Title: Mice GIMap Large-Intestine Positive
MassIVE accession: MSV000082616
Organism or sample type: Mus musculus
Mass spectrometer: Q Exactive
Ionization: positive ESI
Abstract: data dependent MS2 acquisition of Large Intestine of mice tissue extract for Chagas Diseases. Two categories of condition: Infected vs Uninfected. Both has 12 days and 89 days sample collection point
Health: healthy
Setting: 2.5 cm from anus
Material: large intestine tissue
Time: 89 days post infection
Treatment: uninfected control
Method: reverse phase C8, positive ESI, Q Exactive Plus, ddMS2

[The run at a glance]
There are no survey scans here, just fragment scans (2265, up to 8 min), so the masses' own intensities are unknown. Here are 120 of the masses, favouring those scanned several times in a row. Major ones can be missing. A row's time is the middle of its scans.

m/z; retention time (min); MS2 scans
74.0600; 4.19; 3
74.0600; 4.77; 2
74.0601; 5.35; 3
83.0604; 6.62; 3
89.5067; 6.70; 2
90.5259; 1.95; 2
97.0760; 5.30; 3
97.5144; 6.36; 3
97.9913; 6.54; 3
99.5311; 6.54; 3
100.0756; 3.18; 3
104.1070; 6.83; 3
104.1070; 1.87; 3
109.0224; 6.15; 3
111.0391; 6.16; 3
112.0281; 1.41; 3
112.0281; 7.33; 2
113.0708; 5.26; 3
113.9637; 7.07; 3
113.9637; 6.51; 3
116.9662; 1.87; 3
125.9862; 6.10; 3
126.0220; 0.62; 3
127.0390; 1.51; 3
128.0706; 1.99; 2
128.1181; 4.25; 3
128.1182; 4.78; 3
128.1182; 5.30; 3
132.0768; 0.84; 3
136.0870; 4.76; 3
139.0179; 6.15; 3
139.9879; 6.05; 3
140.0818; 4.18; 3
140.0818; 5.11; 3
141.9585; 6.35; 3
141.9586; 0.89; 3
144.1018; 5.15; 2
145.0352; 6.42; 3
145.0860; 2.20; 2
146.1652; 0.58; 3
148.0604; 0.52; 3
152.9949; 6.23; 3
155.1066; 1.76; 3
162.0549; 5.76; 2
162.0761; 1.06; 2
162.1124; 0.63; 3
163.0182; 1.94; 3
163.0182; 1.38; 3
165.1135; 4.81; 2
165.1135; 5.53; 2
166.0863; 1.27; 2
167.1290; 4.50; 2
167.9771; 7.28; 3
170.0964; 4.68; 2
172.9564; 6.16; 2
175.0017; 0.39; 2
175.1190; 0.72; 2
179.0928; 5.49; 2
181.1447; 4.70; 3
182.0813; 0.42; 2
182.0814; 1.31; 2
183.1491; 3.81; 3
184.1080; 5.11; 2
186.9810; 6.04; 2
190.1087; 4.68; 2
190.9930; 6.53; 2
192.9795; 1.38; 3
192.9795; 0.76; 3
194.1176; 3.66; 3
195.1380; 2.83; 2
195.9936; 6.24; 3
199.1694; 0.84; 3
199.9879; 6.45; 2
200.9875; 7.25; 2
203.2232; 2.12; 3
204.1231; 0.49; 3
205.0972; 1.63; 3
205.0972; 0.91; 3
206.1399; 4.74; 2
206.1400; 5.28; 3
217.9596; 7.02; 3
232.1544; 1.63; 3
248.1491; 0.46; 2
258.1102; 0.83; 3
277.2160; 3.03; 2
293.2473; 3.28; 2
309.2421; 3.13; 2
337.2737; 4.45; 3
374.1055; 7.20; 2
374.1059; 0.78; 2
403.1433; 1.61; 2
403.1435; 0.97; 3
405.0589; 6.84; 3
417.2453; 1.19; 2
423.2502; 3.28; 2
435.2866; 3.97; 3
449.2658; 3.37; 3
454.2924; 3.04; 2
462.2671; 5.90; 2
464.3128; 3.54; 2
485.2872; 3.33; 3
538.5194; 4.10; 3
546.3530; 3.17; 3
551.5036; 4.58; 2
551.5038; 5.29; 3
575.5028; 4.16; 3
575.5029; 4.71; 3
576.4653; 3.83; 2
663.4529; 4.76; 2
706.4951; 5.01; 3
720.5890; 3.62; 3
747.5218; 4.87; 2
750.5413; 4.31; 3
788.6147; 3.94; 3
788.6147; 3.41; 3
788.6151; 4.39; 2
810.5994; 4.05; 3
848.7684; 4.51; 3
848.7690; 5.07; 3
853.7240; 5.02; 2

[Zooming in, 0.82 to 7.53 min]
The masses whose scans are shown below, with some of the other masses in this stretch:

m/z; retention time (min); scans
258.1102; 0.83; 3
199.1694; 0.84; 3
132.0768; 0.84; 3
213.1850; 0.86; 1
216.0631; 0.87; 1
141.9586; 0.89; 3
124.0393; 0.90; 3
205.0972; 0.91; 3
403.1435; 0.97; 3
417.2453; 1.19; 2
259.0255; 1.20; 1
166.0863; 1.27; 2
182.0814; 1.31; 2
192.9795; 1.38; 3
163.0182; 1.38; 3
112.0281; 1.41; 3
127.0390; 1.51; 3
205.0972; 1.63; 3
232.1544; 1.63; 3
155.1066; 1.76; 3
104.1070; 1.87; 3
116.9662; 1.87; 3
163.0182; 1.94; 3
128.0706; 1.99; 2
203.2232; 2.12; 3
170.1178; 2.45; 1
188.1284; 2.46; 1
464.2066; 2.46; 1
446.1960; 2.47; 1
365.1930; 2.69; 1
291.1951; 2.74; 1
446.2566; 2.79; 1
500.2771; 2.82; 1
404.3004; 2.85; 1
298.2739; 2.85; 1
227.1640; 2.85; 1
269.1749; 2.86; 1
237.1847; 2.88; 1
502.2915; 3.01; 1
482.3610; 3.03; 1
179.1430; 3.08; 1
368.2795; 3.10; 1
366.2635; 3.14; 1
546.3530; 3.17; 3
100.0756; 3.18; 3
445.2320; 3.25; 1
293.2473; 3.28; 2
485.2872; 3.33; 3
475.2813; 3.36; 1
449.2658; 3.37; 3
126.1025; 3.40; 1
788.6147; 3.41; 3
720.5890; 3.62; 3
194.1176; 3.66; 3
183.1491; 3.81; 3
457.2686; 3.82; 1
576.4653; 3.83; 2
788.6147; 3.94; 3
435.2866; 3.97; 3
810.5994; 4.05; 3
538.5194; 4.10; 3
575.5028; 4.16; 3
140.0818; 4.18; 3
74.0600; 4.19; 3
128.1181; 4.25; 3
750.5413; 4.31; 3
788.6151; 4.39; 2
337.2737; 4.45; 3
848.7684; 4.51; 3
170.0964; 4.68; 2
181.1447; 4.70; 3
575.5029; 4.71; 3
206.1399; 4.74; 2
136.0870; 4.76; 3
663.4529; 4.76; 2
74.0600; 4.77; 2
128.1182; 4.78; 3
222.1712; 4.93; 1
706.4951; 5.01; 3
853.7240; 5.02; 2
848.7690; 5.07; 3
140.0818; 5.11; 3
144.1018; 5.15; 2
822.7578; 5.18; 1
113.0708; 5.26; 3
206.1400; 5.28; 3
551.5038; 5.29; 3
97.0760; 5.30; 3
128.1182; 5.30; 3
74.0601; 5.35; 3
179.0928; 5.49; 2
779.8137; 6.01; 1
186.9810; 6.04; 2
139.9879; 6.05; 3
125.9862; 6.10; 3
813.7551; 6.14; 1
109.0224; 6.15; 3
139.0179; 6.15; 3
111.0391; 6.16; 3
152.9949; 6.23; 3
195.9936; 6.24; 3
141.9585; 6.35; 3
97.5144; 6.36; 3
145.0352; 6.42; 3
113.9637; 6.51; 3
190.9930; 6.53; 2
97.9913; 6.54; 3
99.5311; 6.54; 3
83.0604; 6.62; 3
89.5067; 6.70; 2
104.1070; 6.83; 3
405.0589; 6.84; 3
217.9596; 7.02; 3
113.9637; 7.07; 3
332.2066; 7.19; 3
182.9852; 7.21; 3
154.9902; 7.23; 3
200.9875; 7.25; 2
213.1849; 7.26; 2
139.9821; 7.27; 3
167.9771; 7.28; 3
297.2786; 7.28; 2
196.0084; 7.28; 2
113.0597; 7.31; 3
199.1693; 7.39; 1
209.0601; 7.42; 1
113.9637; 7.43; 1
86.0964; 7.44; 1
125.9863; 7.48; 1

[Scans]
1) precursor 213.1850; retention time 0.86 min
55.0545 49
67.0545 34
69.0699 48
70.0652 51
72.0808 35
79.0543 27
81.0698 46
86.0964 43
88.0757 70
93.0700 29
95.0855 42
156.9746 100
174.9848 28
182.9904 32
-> Fragments with one fitting formula: 95.0855 C7H11+, 81.0698 C6H9+, 69.0699 C5H9+, 67.0545 C5H7+, 55.0545 C4H7+.

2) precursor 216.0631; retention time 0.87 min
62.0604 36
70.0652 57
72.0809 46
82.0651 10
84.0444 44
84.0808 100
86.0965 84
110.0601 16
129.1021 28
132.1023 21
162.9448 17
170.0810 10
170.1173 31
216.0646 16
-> Best ion formula, uncertain: C10H11NNaO3+. This ion alone may not settle the call.

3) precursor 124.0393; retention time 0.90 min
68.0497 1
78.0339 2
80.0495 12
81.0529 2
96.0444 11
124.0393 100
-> [M+H]+ of C6H5NO2; probably nicotinic acid, O=C(O)c1cccnc1 or a near isomer. Confidence 0.74. Class: Pyridines and derivatives.
Ranked candidates for C6H5NO2 [M+H]+:
  nicotinic acid, O=C(O)c1cccnc1 38%
  Isonicotinic acid, O=C(O)c1ccncc1 7%
  1,4-dihydrofuro[3,4-b]pyrrol-6-one, O=C1OCc2cc[nH]c21 3%
  something else 52%
Assigned peaks:
  68.0497 = C4H6N+
  78.0339 = C5H4N+
  80.0495 = C5H6N+
  96.0444 = C5H6NO+
  124.0393 = precursor

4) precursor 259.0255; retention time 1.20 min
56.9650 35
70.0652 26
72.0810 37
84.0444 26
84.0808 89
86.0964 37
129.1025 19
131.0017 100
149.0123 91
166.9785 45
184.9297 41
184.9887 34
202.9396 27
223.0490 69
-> Mass differences fit HCl to 223.0490.

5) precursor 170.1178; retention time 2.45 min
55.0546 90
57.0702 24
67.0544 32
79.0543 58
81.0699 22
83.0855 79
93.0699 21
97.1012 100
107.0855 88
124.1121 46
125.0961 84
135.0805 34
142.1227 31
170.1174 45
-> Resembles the [M+H-H2O]+ spectrum of Azelaic acid (O=C(O)CCCCCCCC(=O)O, m/z 171.1016); the precursor differs by +HN -O. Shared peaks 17, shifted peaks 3. That gives C9H16NO2+. The link is tentative.
Assigned peaks:
  55.0546 = C4H7+
  67.0544 = C5H7+
  79.0543 = C6H7+
  81.0699 = C6H9+
  83.0855 = C6H11+
  93.0699 = C7H9+
  97.1012 = C7H13+
  107.0855 = C8H11+
  124.1121 = C8H14N+
  125.0961 = C8H13O+
  135.0805 = C9H11O+
  170.1174 = precursor

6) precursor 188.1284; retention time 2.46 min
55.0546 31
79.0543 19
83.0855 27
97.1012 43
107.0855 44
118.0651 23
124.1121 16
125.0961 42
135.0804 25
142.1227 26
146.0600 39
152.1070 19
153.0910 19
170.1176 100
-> C9H18NO3+; most likely C9H17NO3 as [M+H]+. No structure assigned. Confidence 0.94. Class: Fatty Acyls.
Ranked candidates for C9H17NO3 [M+H]+:
  9-amino-9-oxononanoic acid, NC(=O)CCCCCCCC(=O)O 47%
  8-amino-7-oxononanoic acid, CC(N)C(=O)CCCCCC(=O)O 7%
  8-amino-2-methyl-8-oxooctanoic acid, CC(CCCCCC(N)=O)C(=O)O 5%
  something else 41%
Assigned peaks:
  55.0546 = C4H7+
  79.0543 = C6H7+
  83.0855 = C6H11+
  97.1012 = C7H13+
  107.0855 = C8H11+
  118.0651 = C8H8N+
  124.1121 = C8H14N+
  125.0961 = C8H13O+
  135.0804 = C9H11O+
  142.1227 = C8H16NO+
  152.1070 = C9H14NO+
  153.0910 = C9H13O2+
  170.1176 = C9H16NO2+

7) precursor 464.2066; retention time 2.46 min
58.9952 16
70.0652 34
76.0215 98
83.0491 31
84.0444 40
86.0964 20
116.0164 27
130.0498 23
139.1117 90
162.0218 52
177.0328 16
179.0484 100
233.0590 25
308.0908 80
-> [M+H]+ of C19H33N3O8S. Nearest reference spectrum 4-hydroxynonenal glutathione, CCCCCC(O)C(CC=O)SCC(NC(=O)CCC(N)C(=O)O)C(=O)NCC(=O)O; the fit is partial, so an isomer is as likely. Class: Carboxylic acids and derivatives.
Assigned peaks:
  76.0215 = C2H6NS+
  83.0491 = C5H7O+
  84.0444 = C4H6NO+
  86.0964 = C5H12N+
  116.0164 = C4H6NOS+
  130.0498 = C5H8NO3+
  139.1117 = C9H15O+
  162.0218 = C5H8NO3S+
  308.0908 = C10H18N3O6S+

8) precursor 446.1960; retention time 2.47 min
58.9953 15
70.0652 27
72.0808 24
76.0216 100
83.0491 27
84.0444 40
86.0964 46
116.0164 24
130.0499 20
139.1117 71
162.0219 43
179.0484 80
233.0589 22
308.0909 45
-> Elutes with scan 7, and together they fit one molecule, C19H33N3O8S, as [M+H]+ there and [M+H-H2O]+ here. The ion is then C19H32N3O7S+.
Ranked candidates:
  CCCCCCC=CC(=O)NC(CCC(=O)NC(CS)C(=O)NCC(=O)O)C(=O)O as [M+H]+ 15%
  CCCCC=CC(CC=O)SCC(NC(=O)CCC(N)C(=O)O)C(=O)NCC(=O)O as [M+H]+ 11%
  GSHNA, CCCCCC1OC(O)CC1SCC(NC(=O)CCC(N)C(=O)O)C(=O)NCC(=O)O as [M+H-H2O]+ 5%
  4-hydroxynonenal glutathione, CCCCCC(O)C(CC=O)SCC(NC(=O)CCC(N)C(=O)O)C(=O)NCC(=O)O as [M+H-H2O]+ 4%
  something else 65%
Assigned peaks:
  58.9953 = C2H3S+
  70.0652 = C4H8N+
  72.0808 = C4H10N+
  76.0216 = C2H6NS+
  83.0491 = C5H7O+
  84.0444 = C4H6NO+
  86.0964 = C5H12N+
  116.0164 = C4H6NOS+
  130.0499 = C5H8NO3+
  139.1117 = C9H15O+
  162.0219 = C5H8NO3S+
  308.0909 = C10H18N3O6S+

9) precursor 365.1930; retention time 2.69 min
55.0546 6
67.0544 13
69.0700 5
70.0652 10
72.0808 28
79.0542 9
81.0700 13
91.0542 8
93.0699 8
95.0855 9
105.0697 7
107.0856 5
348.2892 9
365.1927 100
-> Candidate ion formulas, none certain: C15H29N2O8+, score 0.10. Fragments with one fitting formula: 107.0856 C8H11+, 105.0697 C8H9+, 95.0855 C7H11+, 93.0699 C7H9+, 91.0542 C7H7+, 81.0700 C6H9+, 79.0542 C6H7+, 72.0808 C4H10N+, 70.0652 C4H8N+, 69.0700 C5H9+, 67.0544 C5H7+, 55.0546 C4H7+.

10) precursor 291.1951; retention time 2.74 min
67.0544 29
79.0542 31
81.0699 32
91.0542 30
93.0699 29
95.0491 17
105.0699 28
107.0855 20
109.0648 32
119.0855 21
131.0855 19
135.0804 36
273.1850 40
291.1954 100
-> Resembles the [M+H-H2O]+ spectrum of FA 18:3;O2 (m/z 293.2111); the precursor differs by -H2. (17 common, 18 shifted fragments) Ion formula C18H27O3+. The scaffold is a hypothesis.
Assigned peaks:
  67.0544 = C5H7+
  79.0542 = C6H7+
  81.0699 = C6H9+
  91.0542 = C7H7+
  93.0699 = C7H9+
  95.0491 = C6H7O+
  105.0699 = C8H9+
  107.0855 = C8H11+
  109.0648 = C7H9O+
  119.0855 = C9H11+
  131.0855 = C10H11+
  135.0804 = C9H11O+
  273.1850 = C18H25O2+
  291.1954 = precursor

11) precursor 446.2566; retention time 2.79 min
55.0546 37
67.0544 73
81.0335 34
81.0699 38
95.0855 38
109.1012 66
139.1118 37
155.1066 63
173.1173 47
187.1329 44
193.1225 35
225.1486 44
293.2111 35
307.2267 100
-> Best ion formula, uncertain: C22H40NO6S+. Confidence 0.88.
Assigned peaks:
  55.0546 = C4H7+
  67.0544 = C5H7+
  81.0335 = C5H5O+
  81.0699 = C6H9+
  95.0855 = C7H11+
  109.1012 = C8H13+
  139.1118 = C9H15O+
  155.1066 = C9H15O2+
  173.1173 = C9H17O3+
  187.1329 = C10H19O3+
  193.1225 = C12H17O2+
  225.1486 = C13H21O3+
  293.2111 = C18H29O3+
  307.2267 = C19H31O3+

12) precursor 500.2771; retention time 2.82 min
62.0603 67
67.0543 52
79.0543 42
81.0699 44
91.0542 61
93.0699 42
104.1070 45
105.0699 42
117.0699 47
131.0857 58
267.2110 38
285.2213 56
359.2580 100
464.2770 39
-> Composition C25H43NO7P+; not identified further. Confidence 1.00. Class: Glycerophospholipids.
Assigned peaks:
  62.0603 = C2H8NO+
  67.0543 = C5H7+
  79.0543 = C6H7+
  81.0699 = C6H9+
  91.0542 = C7H7+
  93.0699 = C7H9+
  104.1070 = C5H14NO+
  105.0699 = C8H9+
  117.0699 = C9H9+
  131.0857 = C10H11+
  267.2110 = C20H27+
  285.2213 = C20H29O+
  359.2580 = C23H35O3+

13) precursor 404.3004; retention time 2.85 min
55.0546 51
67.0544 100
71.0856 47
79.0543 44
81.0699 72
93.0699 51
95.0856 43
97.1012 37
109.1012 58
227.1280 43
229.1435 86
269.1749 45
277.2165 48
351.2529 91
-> C21H42NO6+; most likely C21H38O6 as [M+NH4]+. No structure assigned. Confidence 0.97.
Assigned peaks:
  55.0546 = C4H7+
  67.0544 = C5H7+
  71.0856 = C5H11+
  79.0543 = C6H7+
  81.0699 = C6H9+
  93.0699 = C7H9+
  95.0856 = C7H11+
  97.1012 = C7H13+
  109.1012 = C8H13+
  229.1435 = C12H21O4+
  277.2165 = C18H29O2+
  351.2529 = C21H35O4+

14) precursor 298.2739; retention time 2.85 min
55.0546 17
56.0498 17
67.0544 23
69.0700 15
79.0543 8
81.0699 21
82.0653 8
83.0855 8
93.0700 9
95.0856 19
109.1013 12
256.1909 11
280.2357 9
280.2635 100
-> Level 3: related to SPB 17:1;O2, with +C (+12.0000 Da). (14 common, 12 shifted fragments) Ion C18H36NO2+, neutral C18H35NO2. The link is tentative.
Assigned peaks:
  55.0546 = C4H7+
  56.0498 = C3H6N+
  67.0544 = C5H7+
  69.0700 = C5H9+
  79.0543 = C6H7+
  81.0699 = C6H9+
  82.0653 = C5H8N+
  83.0855 = C6H11+
  93.0700 = C7H9+
  95.0856 = C7H11+
  109.1013 = C8H13+
  280.2635 = C18H34NO+

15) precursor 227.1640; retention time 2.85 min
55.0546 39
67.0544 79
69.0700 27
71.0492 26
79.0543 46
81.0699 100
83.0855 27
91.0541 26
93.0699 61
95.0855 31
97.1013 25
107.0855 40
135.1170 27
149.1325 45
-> Level 3: related to FA 18:3;O, with -C5H8 (-68.0626 Da). 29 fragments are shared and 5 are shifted. So [M+H]+ of C13H22O3. The formula is firmer than the structure.
Assigned peaks:
  55.0546 = C4H7+
  67.0544 = C5H7+
  69.0700 = C5H9+
  71.0492 = C4H7O+
  79.0543 = C6H7+
  81.0699 = C6H9+
  83.0855 = C6H11+
  91.0541 = C7H7+
  93.0699 = C7H9+
  95.0855 = C7H11+
  97.1013 = C7H13+
  107.0855 = C8H11+
  135.1170 = C10H15+
  149.1325 = C11H17+

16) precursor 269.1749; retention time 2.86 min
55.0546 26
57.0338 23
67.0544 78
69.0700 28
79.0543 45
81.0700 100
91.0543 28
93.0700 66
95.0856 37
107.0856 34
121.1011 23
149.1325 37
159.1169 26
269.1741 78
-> Composition C15H25O4+; not identified further. Confidence 1.00.
Assigned peaks:
  55.0546 = C4H7+
  57.0338 = C3H5O+
  67.0544 = C5H7+
  69.0700 = C5H9+
  79.0543 = C6H7+
  81.0700 = C6H9+
  91.0543 = C7H7+
  93.0700 = C7H9+
  95.0856 = C7H11+
  107.0856 = C8H11+
  121.1011 = C9H13+
  149.1325 = C11H17+
  159.1169 = C12H15+
  269.1741 = precursor

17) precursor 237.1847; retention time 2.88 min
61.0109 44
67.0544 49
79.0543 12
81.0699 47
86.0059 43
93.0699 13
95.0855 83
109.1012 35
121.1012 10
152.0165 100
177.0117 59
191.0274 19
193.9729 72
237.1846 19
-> Composition C15H25O2+; not identified further.

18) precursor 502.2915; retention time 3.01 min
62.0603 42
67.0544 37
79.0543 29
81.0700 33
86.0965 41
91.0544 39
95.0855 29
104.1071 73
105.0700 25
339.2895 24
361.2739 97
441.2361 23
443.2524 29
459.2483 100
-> C23H46NNaO7P+; most likely C23H46NO7P as [M+Na]+. No structure assigned. Confidence 0.95. Class: Glycerophospholipids.
Assigned peaks:
  62.0603 = C2H8NO+
  67.0544 = C5H7+
  79.0543 = C6H7+
  81.0700 = C6H9+
  86.0965 = C5H12N+
  91.0544 = C7H7+
  95.0855 = C7H11+
  104.1071 = C5H14NO+
  105.0700 = C8H9+
  339.2895 = C21H39O3+
  441.2361 = C21H39NaO6P+
  443.2524 = C21H41NaO6P+
  459.2483 = C21H41NaO7P+

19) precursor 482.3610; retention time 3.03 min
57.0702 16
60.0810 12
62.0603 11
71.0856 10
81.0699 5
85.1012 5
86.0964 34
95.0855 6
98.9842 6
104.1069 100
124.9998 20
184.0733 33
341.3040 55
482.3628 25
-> Level 3: C24H52NO6P | [M+H]+ | LPC O-16:0 or isomer. (ether lysophosphatidylcholine).
Assigned peaks:
  57.0702 = C4H9+
  60.0810 = C3H10N+
  71.0856 = C5H11+
  85.1012 = C6H13+
  86.0964 = C5H12N+
  104.1069 = C5H14NO+
  124.9998 = C2H6O4P+
  184.0733 = C5H15NO4P+
  482.3628 = precursor

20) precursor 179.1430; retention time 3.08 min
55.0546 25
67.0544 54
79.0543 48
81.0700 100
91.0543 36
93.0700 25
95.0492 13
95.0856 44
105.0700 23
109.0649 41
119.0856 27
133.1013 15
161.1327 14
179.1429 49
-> Composition C12H19O+; not identified further. Confidence 1.00.
Assigned peaks:
  55.0546 = C4H7+
  67.0544 = C5H7+
  79.0543 = C6H7+
  81.0700 = C6H9+
  91.0543 = C7H7+
  93.0700 = C7H9+
  95.0492 = C6H7O+
  95.0856 = C7H11+
  105.0700 = C8H9+
  109.0649 = C7H9O+
  119.0856 = C9H11+
  133.1013 = C10H13+
  161.1327 = C12H17+
  179.1429 = precursor

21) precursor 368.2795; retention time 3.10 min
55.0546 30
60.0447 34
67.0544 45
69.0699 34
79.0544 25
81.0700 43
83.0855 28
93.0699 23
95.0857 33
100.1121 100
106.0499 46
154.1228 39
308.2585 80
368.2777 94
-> Composition C21H38NO4+; not identified further. Confidence 0.99.
Assigned peaks:
  55.0546 = C4H7+
  60.0447 = C2H6NO+
  67.0544 = C5H7+
  69.0699 = C5H9+
  79.0544 = C6H7+
  81.0700 = C6H9+
  83.0855 = C6H11+
  93.0699 = C7H9+
  95.0857 = C7H11+
  100.1121 = C6H14N+
  106.0499 = C3H8NO3+
  154.1228 = C9H16NO+
  308.2585 = C19H34NO2+
  368.2777 = precursor

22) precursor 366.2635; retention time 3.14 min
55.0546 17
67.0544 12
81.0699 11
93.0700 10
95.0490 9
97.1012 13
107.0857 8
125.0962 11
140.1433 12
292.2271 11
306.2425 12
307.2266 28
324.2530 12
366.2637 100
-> Composition C21H36NO4+; not identified further. Confidence 0.99.
Assigned peaks:
  55.0546 = C4H7+
  67.0544 = C5H7+
  81.0699 = C6H9+
  93.0700 = C7H9+
  95.0490 = C6H7O+
  97.1012 = C7H13+
  107.0857 = C8H11+
  125.0962 = C8H13O+
  140.1433 = C9H18N+
  292.2271 = C18H30NO2+
  306.2425 = C19H32NO2+
  307.2266 = C19H31O3+
  324.2530 = C19H34NO3+
  366.2637 = precursor

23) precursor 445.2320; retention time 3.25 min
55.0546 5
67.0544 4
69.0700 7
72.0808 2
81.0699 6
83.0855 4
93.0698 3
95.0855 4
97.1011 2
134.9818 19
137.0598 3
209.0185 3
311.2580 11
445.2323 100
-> C20H39NaO7P+; most likely C20H39O7P as [M+Na]+. No structure assigned. Confidence 0.92. Class: Glycerophospholipids.
Ranked candidates for C20H39O7P [M+Na]+:
  CCCCCCC=CCCCCCCCC(=O)OCC(O)COP(=O)(O)OC (in silico) 17%
  something else 83%
Assigned peaks:
  55.0546 = C4H7+
  67.0544 = C5H7+
  69.0700 = C5H9+
  81.0699 = C6H9+
  83.0855 = C6H11+
  93.0698 = C7H9+
  95.0855 = C7H11+
  97.1011 = C7H13+
  134.9818 = CH5NaO4P+
  137.0598 = C8H9O2+
  209.0185 = C4H11NaO6P+
  311.2580 = C19H35O3+
  445.2323 = precursor

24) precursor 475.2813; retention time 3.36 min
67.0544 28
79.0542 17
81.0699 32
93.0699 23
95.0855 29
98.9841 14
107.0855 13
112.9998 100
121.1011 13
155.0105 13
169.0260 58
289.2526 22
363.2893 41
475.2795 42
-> C24H44O7P+; most likely C24H43O7P as [M+H]+. No structure assigned. Confidence 0.94. Class: Glycerophospholipids.
Ranked candidates for C24H43O7P [M+H]+:
  CCCCCC=CCC=CCC=CCCCCCCC(=O)OCC(O)COP(=O)(O)OC (in silico) 16%
  something else 84%
Assigned peaks:
  67.0544 = C5H7+
  79.0542 = C6H7+
  81.0699 = C6H9+
  93.0699 = C7H9+
  95.0855 = C7H11+
  98.9841 = H4O4P+
  107.0855 = C8H11+
  112.9998 = CH6O4P+
  121.1011 = C9H13+
  155.0105 = C3H8O5P+
  169.0260 = C4H10O5P+
  289.2526 = C20H33O+
  363.2893 = C23H39O3+
  475.2795 = precursor

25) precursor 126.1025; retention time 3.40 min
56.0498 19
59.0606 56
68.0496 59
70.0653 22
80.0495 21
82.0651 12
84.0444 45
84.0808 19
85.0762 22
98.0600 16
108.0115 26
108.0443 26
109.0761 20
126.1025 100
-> Composition C6H12N3+; not identified further. Confidence 0.99.
Assigned peaks:
  56.0498 = C3H6N+
  59.0606 = C2H7N2+
  68.0496 = C4H6N+
  70.0653 = C4H8N+
  80.0495 = C5H6N+
  82.0651 = C5H8N+
  84.0808 = C5H10N+
  85.0762 = C4H9N2+
  109.0761 = C6H9N2+
  126.1025 = precursor

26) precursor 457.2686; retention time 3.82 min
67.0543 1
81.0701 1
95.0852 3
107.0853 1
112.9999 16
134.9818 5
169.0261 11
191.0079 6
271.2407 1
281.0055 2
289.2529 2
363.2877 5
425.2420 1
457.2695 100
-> Best ion formula, uncertain: C22H43NaO6P+. This ion alone may not settle the call. Confidence 0.68.
Assigned peaks:
  67.0543 = C5H7+
  81.0701 = C6H9+
  95.0852 = C7H11+
  107.0853 = C8H11+
  134.9818 = CH5NaO4P+
  191.0079 = C4H9NaO5P+
  289.2529 = C20H33O+
  363.2877 = C21H40NaO3+
  425.2420 = C21H39NaO5P+
  457.2695 = precursor

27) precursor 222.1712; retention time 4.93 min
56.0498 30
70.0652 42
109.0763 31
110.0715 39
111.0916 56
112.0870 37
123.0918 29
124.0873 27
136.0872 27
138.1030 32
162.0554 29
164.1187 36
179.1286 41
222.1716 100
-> Composition C11H20N5+; not identified further. Confidence 0.91.
Assigned peaks:
  56.0498 = C3H6N+
  70.0652 = C4H8N+
  109.0763 = C6H9N2+
  110.0715 = C5H8N3+
  111.0916 = C6H11N2+
  112.0870 = C5H10N3+
  123.0918 = C7H11N2+
  124.0873 = C6H10N3+
  136.0872 = C7H10N3+
  138.1030 = C7H12N3+
  164.1187 = C9H14N3+
  179.1286 = C9H15N4+
  222.1716 = precursor

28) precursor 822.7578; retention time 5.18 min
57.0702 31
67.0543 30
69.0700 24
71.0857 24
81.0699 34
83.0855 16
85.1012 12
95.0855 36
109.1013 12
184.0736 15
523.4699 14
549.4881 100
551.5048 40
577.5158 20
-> Lipid: TG 48:1 (C51H96O6, [M+NH4]+).
Assigned peaks:
  57.0702 = C4H9+
  67.0543 = C5H7+
  69.0700 = C5H9+
  71.0857 = C5H11+
  81.0699 = C6H9+
  83.0855 = C6H11+
  85.1012 = C6H13+
  95.0855 = C7H11+
  109.1013 = C8H13+
  549.4881 = C35H65O4+
  551.5048 = C35H67O4+

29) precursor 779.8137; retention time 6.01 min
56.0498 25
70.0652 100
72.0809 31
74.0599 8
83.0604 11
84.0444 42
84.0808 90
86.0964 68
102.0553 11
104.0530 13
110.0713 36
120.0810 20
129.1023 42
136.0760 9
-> Fragments with one fitting formula: 136.0760 C8H10NO+, 129.1023 C6H13N2O+, 120.0810 C8H10N+, 110.0713 C5H8N3+, 102.0553 C4H8NO2+, 86.0964 C5H12N+, 84.0808 C5H10N+, 84.0444 C4H6NO+, 83.0604 C4H7N2+, 74.0599 C3H8NO+, 72.0809 C4H10N+, 70.0652 C4H8N+, 56.0498 C3H6N+.

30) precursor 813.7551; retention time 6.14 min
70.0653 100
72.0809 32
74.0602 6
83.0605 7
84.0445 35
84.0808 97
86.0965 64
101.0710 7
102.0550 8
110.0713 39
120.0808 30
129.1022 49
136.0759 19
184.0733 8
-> Fragments with one fitting formula: 136.0759 C8H10NO+, 129.1022 C6H13N2O+, 120.0808 C8H10N+, 110.0713 C5H8N3+, 102.0550 C4H8NO2+, 101.0710 C4H9N2O+, 86.0965 C5H12N+, 84.0808 C5H10N+, 84.0445 C4H6NO+, 83.0605 C4H7N2+, 74.0602 C3H8NO+, 72.0809 C4H10N+, 70.0653 C4H8N+.

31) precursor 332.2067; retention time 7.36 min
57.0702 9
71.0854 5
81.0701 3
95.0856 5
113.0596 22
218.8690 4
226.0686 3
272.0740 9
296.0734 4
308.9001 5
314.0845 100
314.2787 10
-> Fragments with one fitting formula: 113.0596 C6H9O2+, 57.0702 C4H9+.

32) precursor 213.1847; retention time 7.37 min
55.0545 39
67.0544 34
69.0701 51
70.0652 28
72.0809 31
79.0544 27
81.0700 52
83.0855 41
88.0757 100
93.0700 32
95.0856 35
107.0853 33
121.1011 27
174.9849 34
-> Fragments with one fitting formula: 95.0856 C7H11+, 83.0855 C6H11+, 81.0700 C6H9+, 69.0701 C5H9+, 67.0544 C5H7+, 55.0545 C4H7+.

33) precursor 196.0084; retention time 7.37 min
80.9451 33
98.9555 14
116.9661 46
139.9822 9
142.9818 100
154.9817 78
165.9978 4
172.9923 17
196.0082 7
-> Reads as inorganic or metal-containing ion. Confidence 0.80.

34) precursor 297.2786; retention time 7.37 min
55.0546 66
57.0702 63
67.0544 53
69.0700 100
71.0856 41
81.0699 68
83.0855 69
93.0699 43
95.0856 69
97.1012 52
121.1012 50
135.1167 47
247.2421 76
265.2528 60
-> A weak lead: FA 18:1 methyl ester, C19H36O2, [M+H]+. Confidence 0.65.
Assigned peaks:
  55.0546 = C4H7+
  57.0702 = C4H9+
  67.0544 = C5H7+
  69.0700 = C5H9+
  71.0856 = C5H11+
  81.0699 = C6H9+
  83.0855 = C6H11+
  93.0699 = C7H9+
  95.0856 = C7H11+
  97.1012 = C7H13+
  121.1012 = C9H13+
  135.1167 = C10H15+
  247.2421 = C18H31+
  265.2528 = C18H33O+

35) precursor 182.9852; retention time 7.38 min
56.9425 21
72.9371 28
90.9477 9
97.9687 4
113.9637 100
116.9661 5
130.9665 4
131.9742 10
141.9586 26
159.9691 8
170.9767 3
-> Reads as inorganic or metal-containing ion. Confidence 0.80.

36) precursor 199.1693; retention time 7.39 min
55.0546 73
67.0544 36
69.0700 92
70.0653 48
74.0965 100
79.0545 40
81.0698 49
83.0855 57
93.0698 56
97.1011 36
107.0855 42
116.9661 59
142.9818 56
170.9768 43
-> Fragments with one fitting formula: 97.1011 C7H13+, 83.0855 C6H11+, 81.0698 C6H9+, 69.0700 C5H9+, 67.0544 C5H7+, 55.0546 C4H7+.

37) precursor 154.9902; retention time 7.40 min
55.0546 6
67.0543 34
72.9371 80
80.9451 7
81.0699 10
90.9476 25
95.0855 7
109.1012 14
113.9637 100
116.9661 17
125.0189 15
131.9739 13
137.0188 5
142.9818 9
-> Probably not a sample metabolite as such: iron adduct ion, FeC4H7N2O+. Confidence 0.91.

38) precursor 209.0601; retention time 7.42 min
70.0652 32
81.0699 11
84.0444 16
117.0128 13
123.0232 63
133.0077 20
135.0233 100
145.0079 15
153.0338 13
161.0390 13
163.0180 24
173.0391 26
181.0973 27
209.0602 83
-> Mass differences fit 2 H2O to 173.0391, C2H6O to 163.0180. Fragments with one fitting formula: 84.0444 C4H6NO+, 70.0652 C4H8N+.

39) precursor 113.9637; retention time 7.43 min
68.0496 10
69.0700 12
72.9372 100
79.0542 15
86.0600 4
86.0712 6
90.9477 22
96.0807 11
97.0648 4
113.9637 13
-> Probably not a sample metabolite as such: iron adduct ion, FeC2H4NO+. Confidence 0.97.

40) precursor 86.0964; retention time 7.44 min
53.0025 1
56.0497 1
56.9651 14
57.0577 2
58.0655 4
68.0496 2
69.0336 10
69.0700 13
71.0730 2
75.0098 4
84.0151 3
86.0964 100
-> Composition C5H12N+; not identified further. May be an in-source fragment.

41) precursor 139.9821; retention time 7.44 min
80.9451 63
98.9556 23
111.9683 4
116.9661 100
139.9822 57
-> Reads as inorganic or metal-containing ion. Confidence 0.80.

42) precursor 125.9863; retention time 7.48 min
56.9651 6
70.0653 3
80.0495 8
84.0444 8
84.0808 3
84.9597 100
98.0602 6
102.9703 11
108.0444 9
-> Probably not a sample metabolite as such: calcium adduct ion, CaC3H4NO2+. Confidence 0.65.

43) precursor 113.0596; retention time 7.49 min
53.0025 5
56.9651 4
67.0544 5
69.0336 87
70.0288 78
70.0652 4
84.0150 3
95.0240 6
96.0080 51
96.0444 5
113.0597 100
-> Composition C6H9O2+; not identified further.

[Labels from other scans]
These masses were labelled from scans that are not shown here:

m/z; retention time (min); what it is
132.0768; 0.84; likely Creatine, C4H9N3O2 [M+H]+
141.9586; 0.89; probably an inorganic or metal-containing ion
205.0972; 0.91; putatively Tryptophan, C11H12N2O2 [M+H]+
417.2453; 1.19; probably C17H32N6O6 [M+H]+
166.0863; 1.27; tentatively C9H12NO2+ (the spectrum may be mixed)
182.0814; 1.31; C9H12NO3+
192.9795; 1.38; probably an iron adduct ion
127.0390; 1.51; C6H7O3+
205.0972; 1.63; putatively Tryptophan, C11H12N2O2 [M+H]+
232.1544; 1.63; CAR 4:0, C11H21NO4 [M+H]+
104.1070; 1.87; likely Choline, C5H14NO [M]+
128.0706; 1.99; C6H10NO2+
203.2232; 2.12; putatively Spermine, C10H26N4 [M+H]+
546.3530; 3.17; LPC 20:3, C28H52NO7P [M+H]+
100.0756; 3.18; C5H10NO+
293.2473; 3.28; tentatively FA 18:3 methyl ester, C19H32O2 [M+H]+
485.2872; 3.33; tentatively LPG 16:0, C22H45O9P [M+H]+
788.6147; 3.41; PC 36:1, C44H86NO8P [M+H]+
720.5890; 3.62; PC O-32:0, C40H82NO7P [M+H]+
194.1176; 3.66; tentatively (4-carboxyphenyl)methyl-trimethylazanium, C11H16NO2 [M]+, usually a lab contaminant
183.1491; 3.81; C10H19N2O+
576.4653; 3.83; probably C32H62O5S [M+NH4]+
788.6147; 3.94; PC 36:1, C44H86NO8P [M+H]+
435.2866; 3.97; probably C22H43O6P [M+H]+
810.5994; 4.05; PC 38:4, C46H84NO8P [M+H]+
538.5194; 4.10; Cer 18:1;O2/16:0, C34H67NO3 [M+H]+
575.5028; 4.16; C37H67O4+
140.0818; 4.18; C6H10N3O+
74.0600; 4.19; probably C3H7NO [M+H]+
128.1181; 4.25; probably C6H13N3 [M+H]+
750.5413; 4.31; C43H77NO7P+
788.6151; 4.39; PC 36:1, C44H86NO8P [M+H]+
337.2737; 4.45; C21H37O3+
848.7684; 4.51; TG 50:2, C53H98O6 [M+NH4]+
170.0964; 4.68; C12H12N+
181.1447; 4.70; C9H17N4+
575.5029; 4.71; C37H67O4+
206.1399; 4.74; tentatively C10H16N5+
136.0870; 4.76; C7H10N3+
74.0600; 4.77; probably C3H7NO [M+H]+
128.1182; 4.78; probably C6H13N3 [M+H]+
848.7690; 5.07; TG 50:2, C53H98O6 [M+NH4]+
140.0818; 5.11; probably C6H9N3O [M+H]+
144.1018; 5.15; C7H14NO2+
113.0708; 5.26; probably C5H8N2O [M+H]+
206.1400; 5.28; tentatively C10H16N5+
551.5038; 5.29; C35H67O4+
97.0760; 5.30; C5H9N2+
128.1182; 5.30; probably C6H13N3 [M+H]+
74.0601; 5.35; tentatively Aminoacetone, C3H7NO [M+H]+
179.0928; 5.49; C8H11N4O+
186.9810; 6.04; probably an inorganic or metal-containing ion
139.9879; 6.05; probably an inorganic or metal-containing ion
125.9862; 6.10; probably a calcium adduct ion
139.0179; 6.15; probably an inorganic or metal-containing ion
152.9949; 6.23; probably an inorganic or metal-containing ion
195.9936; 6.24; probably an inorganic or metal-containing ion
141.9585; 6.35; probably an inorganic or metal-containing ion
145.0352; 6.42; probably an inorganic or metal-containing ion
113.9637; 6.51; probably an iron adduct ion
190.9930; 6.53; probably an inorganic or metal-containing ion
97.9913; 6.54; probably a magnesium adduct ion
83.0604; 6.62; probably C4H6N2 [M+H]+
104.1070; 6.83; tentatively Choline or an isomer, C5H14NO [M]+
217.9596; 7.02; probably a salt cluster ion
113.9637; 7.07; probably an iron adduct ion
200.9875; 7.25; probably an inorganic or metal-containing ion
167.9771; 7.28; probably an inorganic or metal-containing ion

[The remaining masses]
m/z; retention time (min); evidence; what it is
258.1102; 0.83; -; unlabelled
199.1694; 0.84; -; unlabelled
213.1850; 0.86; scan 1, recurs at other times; unlabelled (perhaps background, or a peak's tail)
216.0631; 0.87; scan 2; tentatively C10H11NNaO3+
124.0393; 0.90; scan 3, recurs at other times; likely nicotinic acid or an isomer, C6H5NO2 [M+H]+ (perhaps background, or a peak's tail)
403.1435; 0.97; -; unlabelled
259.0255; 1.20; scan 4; unlabelled
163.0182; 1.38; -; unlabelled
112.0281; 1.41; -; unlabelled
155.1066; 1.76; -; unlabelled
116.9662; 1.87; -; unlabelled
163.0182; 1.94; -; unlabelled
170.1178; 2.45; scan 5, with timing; probably [M+H-H2O]+ of the molecule that gives 188.1284 (C9H17NO3)
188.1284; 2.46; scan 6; probably C9H17NO3 [M+H]+
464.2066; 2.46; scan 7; tentatively 4-hydroxynonenal glutathione or an isomer, C19H33N3O8S [M+H]+
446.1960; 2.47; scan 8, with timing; probably [M+H-H2O]+ of the molecule that gives 464.2066 (tentatively 4-hydroxynonenal glutathione or an isomer)
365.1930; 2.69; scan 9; unlabelled
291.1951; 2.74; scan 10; C18H27O3+
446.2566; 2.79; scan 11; tentatively C22H40NO6S+
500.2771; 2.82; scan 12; C25H43NO7P+
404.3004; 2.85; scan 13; probably C21H38O6 [M+NH4]+
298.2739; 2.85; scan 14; C18H36NO2+
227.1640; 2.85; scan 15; probably C13H22O3 [M+H]+
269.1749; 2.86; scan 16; C15H25O4+
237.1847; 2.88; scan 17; probably C15H25O2+
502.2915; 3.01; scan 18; probably C23H46NO7P [M+Na]+
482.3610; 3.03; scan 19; tentatively LPC O-16:0 or an isomer, C24H52NO6P [M+H]+
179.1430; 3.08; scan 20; C12H19O+
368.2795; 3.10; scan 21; C21H38NO4+
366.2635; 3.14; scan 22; C21H36NO4+
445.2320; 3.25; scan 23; probably C20H39O7P [M+Na]+
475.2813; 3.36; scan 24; probably C24H43O7P [M+H]+
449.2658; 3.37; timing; probably [M+H-2H2O]+ of the molecule that gives 485.2872 (tentatively LPG 16:0)
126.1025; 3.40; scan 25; C6H12N3+
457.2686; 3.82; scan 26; tentatively C22H43NaO6P+
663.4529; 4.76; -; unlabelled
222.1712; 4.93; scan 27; C11H20N5+
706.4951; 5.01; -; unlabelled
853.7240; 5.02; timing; probably [M+Na]+ of the molecule that gives 848.7690 (TG 50:2)
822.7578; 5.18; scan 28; TG 48:1, C51H96O6 [M+NH4]+
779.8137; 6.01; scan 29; unlabelled
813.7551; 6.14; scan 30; unlabelled
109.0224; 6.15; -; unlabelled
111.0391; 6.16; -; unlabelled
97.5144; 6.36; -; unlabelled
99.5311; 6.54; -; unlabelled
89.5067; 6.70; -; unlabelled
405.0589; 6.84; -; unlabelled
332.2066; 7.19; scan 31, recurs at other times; unlabelled (perhaps background, or a peak's tail)
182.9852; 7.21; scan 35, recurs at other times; probably an inorganic or metal-containing ion (perhaps background, or a peak's tail)
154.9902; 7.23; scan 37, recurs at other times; probably an iron adduct ion (perhaps background, or a peak's tail)
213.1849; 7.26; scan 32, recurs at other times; unlabelled (perhaps background, or a peak's tail)
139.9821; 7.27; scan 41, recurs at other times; probably an inorganic or metal-containing ion (perhaps background, or a peak's tail)
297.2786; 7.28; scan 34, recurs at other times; tentatively FA 18:1 methyl ester, C19H36O2 [M+H]+ (perhaps background, or a peak's tail)
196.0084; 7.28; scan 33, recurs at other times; probably an inorganic or metal-containing ion (perhaps background, or a peak's tail)
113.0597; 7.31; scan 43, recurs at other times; probably C6H9O2+ (perhaps background, or a peak's tail)
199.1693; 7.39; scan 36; unlabelled
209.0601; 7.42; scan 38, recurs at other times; unlabelled (perhaps background, or a peak's tail)
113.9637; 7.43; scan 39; probably an iron adduct ion
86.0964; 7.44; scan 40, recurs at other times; probably C5H12N+ (perhaps background, or a peak's tail)
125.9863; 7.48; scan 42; probably a calcium adduct ion

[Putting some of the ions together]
- At 2.46 min, 2 masses probably come from one molecule, C9H17NO3: 188.1284 [M+H]+ and 170.1178 [M+H-H2O]+.
- At 2.46 min, 2 masses probably come from one molecule, tentatively 4-hydroxynonenal glutathione or an isomer (C19H33N3O8S): 464.2066 [M+H]+ and 446.1960 [M+H-H2O]+.
- At 3.33 min, 2 masses probably come from one molecule, tentatively LPG 16:0 (C22H45O9P): 485.2872 [M+H]+ and 449.2658 [M+H-2H2O]+.
- At 5.07 min, 2 masses probably come from one molecule, TG 50:2 (C53H98O6): 848.7690 [M+NH4]+ and 853.7240 [M+Na]+.